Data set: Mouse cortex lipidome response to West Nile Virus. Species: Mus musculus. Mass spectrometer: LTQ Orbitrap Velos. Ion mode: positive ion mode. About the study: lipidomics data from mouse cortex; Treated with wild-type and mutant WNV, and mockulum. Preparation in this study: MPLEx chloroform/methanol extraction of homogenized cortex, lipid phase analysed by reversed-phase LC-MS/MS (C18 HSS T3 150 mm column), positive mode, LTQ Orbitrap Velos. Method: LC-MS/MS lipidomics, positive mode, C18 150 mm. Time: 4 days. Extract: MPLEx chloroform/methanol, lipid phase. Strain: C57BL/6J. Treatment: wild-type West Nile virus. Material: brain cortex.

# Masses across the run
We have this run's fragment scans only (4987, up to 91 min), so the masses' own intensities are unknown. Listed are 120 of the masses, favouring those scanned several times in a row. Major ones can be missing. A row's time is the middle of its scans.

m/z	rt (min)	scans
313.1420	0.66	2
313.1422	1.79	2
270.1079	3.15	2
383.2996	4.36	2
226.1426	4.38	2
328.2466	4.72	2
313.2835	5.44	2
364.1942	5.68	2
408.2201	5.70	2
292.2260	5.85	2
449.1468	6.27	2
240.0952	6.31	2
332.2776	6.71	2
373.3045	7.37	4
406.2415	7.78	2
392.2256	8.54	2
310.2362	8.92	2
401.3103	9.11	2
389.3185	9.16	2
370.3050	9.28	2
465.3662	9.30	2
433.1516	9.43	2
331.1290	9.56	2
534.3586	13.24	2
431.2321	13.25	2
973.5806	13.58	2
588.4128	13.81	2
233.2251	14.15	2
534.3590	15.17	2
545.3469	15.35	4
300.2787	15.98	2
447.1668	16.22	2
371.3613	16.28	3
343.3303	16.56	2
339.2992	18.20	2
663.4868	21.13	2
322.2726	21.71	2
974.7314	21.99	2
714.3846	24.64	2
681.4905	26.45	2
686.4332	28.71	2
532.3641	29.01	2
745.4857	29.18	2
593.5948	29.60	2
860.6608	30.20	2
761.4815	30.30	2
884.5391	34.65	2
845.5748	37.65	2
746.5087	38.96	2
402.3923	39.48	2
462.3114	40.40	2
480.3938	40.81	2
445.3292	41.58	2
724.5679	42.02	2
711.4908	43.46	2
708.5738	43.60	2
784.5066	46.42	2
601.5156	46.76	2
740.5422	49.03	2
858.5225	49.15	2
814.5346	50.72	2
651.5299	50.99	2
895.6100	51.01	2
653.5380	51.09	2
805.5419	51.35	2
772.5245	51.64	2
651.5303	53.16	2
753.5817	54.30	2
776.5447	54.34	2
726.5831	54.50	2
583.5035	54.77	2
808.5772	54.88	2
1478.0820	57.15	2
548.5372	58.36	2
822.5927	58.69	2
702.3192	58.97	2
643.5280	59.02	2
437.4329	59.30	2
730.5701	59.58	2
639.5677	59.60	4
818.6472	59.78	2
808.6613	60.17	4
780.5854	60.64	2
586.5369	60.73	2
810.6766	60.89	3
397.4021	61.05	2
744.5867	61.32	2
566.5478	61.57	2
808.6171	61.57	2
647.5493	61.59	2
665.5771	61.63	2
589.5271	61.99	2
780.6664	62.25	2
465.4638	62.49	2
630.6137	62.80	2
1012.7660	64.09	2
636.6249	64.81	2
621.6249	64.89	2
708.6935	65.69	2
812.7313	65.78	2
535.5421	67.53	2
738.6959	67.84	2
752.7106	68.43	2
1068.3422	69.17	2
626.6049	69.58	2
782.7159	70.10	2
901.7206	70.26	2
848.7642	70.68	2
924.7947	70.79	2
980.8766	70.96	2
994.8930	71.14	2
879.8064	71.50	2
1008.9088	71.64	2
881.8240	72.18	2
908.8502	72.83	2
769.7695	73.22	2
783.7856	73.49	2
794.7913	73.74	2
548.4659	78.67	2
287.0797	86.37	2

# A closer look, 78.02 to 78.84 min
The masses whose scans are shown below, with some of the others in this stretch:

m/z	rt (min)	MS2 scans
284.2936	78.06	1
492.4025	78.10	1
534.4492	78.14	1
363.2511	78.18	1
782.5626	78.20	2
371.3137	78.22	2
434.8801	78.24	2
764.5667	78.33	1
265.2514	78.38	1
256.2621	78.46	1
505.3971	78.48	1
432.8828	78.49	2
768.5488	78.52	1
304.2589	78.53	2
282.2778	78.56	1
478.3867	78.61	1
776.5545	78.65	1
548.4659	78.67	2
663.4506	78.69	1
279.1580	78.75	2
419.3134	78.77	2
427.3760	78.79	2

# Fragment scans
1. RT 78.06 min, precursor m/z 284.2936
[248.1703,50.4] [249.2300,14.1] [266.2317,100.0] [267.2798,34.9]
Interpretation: Tentative composition C18H38NO+. Much of the strong signal is not assigned to this ion.

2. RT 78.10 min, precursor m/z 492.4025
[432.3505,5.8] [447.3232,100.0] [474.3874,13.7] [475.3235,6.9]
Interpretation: Tentative composition C30H54NO4+. A better scan would help confirm this. Much of the strong signal is not assigned to this ion.

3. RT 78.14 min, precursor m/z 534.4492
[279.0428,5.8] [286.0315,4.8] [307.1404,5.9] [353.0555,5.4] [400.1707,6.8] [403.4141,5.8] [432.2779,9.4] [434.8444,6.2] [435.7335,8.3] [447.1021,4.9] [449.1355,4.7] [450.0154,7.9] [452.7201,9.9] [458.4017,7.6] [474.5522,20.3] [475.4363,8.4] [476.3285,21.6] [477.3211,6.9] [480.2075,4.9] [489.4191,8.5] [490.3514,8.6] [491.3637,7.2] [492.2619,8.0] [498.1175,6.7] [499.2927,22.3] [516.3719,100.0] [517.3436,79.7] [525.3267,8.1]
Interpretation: Tentative composition C33H60NO4+. A better scan would help confirm this. Much of the strong signal is not assigned to this ion.

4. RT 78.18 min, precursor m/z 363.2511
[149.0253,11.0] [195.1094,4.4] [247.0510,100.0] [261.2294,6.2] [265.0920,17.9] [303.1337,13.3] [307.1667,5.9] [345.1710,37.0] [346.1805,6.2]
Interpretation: Ion formula C22H35O4+; adduct and structure open. A better scan would help confirm this. Much of the strong signal is not assigned to this ion.

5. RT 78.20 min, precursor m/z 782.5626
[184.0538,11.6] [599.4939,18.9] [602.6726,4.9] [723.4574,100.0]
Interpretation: Ion formula C42H82NNaO8P+; adduct and structure open. A better scan would help confirm this. Much of the strong signal is not assigned to this ion.

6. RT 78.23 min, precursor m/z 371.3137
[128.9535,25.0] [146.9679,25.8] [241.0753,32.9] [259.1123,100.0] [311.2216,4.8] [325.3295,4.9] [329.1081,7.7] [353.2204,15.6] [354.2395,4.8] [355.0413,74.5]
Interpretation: Ion formula C22H43O4+; adduct and structure open. A better scan would help confirm this. Much of the strong signal is not assigned to this ion.

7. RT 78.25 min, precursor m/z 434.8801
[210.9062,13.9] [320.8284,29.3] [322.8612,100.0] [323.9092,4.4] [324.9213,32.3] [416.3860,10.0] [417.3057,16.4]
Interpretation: Likely inorganic or metal-containing ion. A better scan would help confirm this.

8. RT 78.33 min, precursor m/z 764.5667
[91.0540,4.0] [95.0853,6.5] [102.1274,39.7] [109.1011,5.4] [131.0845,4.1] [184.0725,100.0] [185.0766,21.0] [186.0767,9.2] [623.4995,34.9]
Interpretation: Fragments with one fitting formula: 109.1011 C8H13+, 102.1274 C6H16N+, 95.0853 C7H11+. No confident formula. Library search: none.

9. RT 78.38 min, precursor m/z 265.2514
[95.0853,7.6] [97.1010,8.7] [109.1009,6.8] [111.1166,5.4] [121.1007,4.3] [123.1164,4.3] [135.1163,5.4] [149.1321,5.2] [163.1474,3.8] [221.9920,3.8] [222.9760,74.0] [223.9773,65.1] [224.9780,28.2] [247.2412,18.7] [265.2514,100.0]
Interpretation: Ion formula C18H33O+; adduct and structure open.

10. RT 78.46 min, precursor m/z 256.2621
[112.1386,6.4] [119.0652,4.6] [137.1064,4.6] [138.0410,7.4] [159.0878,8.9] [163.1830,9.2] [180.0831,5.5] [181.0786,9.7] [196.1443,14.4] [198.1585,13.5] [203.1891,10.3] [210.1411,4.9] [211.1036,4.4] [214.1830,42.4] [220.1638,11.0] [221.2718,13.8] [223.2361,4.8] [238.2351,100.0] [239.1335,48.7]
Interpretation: Tentative composition C16H34NO+. Much of the strong signal is not assigned to this ion.

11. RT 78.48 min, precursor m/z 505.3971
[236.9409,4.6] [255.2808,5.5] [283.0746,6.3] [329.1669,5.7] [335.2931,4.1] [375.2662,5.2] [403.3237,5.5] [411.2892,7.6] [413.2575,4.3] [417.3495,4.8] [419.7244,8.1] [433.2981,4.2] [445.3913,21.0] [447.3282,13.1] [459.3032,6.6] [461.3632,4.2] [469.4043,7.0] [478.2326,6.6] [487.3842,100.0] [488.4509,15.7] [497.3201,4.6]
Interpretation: Tentative composition C30H53N2O4+. A better scan would help confirm this.

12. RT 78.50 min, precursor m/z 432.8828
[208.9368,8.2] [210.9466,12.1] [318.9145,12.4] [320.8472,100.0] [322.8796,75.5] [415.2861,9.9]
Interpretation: Likely inorganic or metal-containing ion. A better scan would help confirm this.

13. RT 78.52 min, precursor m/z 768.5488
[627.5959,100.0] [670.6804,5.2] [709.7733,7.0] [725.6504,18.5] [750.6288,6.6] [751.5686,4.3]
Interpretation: Tentatively the lipid PE 38:4 (C43H78NO8P, [M+H]+). A better scan would help confirm this.
Peak assignments:
- 627.5959 C42H77NO2+•

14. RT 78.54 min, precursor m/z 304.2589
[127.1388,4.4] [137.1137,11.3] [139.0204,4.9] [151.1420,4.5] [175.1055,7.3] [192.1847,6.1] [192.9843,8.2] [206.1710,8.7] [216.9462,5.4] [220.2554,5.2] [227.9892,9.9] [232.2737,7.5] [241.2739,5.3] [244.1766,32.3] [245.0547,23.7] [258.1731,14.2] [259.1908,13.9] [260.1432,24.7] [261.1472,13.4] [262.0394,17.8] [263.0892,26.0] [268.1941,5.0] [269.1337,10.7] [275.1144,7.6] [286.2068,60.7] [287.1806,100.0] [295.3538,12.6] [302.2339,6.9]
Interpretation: Ion formula C18H35NNaO+; adduct and structure open. This ion alone may not settle the call. Much of the strong signal is not assigned to this ion.

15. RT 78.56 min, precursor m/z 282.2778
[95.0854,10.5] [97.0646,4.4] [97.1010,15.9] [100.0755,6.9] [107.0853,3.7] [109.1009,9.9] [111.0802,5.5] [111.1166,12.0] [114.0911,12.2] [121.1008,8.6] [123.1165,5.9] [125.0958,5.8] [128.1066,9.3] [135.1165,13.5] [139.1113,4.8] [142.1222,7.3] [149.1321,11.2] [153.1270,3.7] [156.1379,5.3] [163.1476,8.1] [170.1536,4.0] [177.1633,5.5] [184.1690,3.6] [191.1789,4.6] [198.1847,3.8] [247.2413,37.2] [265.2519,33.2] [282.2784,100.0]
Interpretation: Tentatively the lipid FA 18:1 amide (C18H35NO, [M+H]+).
Peak assignments:
- 95.0854 C7H11+
- 97.0646 C6H9O+
- 97.1010 C7H13+
- 100.0755 C5H10NO+
- 107.0853 C8H11+
- 109.1009 C8H13+
- 111.0802 C7H11O+
- 111.1166 C8H15+
- 114.0911 C6H12NO+
- 121.1008 C9H13+
- 123.1165 C9H15+
- 125.0958 C8H13O+
- 128.1066 C7H14NO+
- 135.1165 C10H15+
- 139.1113 C9H15O+
- 142.1222 C8H16NO+
- 149.1321 C11H17+
- 153.1270 C10H17O+
- 156.1379 C9H18NO+
- 170.1536 C10H20NO+
- 184.1690 C11H22NO+
- 198.1847 C12H24NO+
- 247.2413 C18H31+
- 265.2519 C18H33O+
- 282.2784 C18H36NO+ (precursor)

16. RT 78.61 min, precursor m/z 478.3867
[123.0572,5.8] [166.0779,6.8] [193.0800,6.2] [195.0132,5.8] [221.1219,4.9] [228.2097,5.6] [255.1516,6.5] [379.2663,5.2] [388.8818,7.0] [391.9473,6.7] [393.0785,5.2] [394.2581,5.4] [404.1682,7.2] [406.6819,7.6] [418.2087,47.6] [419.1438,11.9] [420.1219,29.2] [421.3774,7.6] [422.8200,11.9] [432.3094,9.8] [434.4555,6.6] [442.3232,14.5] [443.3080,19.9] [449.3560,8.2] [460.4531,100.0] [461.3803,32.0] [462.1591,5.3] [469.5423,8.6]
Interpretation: Tentative composition C29H52NO4+. Much of the strong signal is not assigned to this ion.

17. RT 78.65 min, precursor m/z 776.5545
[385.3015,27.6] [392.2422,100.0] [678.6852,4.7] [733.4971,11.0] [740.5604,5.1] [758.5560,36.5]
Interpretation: Tentative composition C45H79NO7P+. A better scan would help confirm this.

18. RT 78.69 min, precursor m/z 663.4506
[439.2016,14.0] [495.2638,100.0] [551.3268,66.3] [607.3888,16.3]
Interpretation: Likely Tris(2,4-di-tert-butylphenyl)phosphate, CC(C)(C)c1ccc(OP(=O)(Oc2ccc(C(C)(C)C)cc2C(C)(C)C)Oc2ccc(C(C)(C)C)cc2C(C)(C)C)c(C(C)(C)C)c1 (C42H63O4P, [M+H]+).
Chance of each structure for C42H63O4P [M+H]+:
- Tris(2,4-di-tert-butylphenyl)phosphate, CC(C)(C)c1ccc(OP(=O)(Oc2ccc(C(C)(C)C)cc2C(C)(C)C)Oc2ccc(C(C)(C)C)cc2C(C)(C)C)c(C(C)(C)C)c1: 0.80
- tris(3,5-ditert-butylphenyl) phosphate, CC(C)(C)c1cc(OP(=O)(Oc2cc(C(C)(C)C)cc(C(C)(C)C)c2)Oc2cc(C(C)(C)C)cc(C(C)(C)C)c2)cc(C(C)(C)C)c1: 0.04
- other: 0.16
Peak assignments:
- 439.2016 C26H32O4P+
- 495.2638 C30H40O4P+
- 551.3268 C34H48O4P+
- 607.3888 C38H56O4P+

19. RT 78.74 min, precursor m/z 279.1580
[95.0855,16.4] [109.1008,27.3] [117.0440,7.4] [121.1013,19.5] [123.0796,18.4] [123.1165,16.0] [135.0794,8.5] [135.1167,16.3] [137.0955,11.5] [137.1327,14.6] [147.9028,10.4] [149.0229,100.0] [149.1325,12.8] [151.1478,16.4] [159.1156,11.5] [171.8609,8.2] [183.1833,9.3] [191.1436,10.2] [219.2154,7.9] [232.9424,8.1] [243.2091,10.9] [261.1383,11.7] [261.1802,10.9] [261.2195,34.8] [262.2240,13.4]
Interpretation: C16H23O4+; most likely C16H22O4 as [M+H]+. No structure assigned. A better scan would help confirm this.
Peak assignments:
- 95.0855 C7H11+
- 109.1008 C8H13+
- 121.1013 C9H13+
- 123.0796 C8H11O+
- 123.1165 C9H15+
- 135.0794 C9H11O+
- 135.1167 C10H15+
- 137.0955 C9H13O+
- 137.1327 C10H17+
- 149.0229 C8H5O3+
- 149.1325 C11H17+
- 151.1478 C11H19+
- 159.1156 C12H15+

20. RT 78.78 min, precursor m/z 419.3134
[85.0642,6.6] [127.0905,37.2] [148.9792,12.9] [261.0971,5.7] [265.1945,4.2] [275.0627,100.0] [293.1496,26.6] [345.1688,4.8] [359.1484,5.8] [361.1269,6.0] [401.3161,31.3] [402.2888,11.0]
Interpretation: Tentative composition C26H43O4+. A better scan would help confirm this. Much of the strong signal is not assigned to this ion.

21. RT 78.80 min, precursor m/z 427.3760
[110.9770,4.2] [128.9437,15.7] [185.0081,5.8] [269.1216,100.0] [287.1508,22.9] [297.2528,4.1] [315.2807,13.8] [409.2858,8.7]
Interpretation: Ion formula C26H51O4+; adduct and structure open. A better scan would help confirm this. Much of the strong signal is not assigned to this ion.

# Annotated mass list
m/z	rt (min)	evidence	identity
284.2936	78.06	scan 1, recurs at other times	tentatively C18H38NO+ (the spectrum may be mixed) (perhaps background, or a peak's tail)
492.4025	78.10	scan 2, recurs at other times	tentatively C30H54NO4+ (the spectrum may be mixed) (perhaps background, or a peak's tail)
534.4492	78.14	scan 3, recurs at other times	tentatively C33H60NO4+ (the spectrum may be mixed) (perhaps background, or a peak's tail)
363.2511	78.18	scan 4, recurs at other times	probably C22H35O4+ (the spectrum may be mixed) (perhaps background, or a peak's tail)
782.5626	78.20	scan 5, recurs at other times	probably C42H82NNaO8P+ (the spectrum may be mixed) (perhaps background, or a peak's tail)
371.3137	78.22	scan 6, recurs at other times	probably C22H43O4+ (the spectrum may be mixed) (perhaps background, or a peak's tail)
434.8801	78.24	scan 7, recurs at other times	probably an inorganic or metal-containing ion (perhaps background, or a peak's tail)
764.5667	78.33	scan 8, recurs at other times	unknown (perhaps background, or a peak's tail)
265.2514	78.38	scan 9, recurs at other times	probably C18H33O+ (perhaps background, or a peak's tail)
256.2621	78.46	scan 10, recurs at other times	tentatively C16H34NO+ (the spectrum may be mixed) (perhaps background, or a peak's tail)
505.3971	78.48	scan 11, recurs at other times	tentatively C30H53N2O4+ (perhaps background, or a peak's tail)
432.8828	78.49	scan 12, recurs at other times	probably an inorganic or metal-containing ion (perhaps background, or a peak's tail)
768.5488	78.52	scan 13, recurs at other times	tentatively PE 38:4, C43H78NO8P [M+H]+ (perhaps background, or a peak's tail)
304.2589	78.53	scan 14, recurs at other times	probably C18H35NNaO+ (the spectrum may be mixed) (perhaps background, or a peak's tail)
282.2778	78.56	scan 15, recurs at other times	tentatively FA 18:1 amide, C18H35NO [M+H]+, usually a lab contaminant (perhaps background, or a peak's tail)
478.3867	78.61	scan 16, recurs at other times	tentatively C29H52NO4+ (the spectrum may be mixed) (perhaps background, or a peak's tail)
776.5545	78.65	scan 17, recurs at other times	tentatively C45H79NO7P+ (perhaps background, or a peak's tail)
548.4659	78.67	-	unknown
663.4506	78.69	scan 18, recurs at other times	likely Tris(2,4-di-tert-butylphenyl)phosphate, C42H63O4P [M+H]+, usually a lab contaminant (perhaps background, or a peak's tail)
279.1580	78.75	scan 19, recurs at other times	probably C16H22O4 [M+H]+ (perhaps background, or a peak's tail)
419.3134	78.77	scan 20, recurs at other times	tentatively C26H43O4+ (the spectrum may be mixed) (perhaps background, or a peak's tail)
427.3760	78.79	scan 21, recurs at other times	probably C26H51O4+ (the spectrum may be mixed) (perhaps background, or a peak's tail)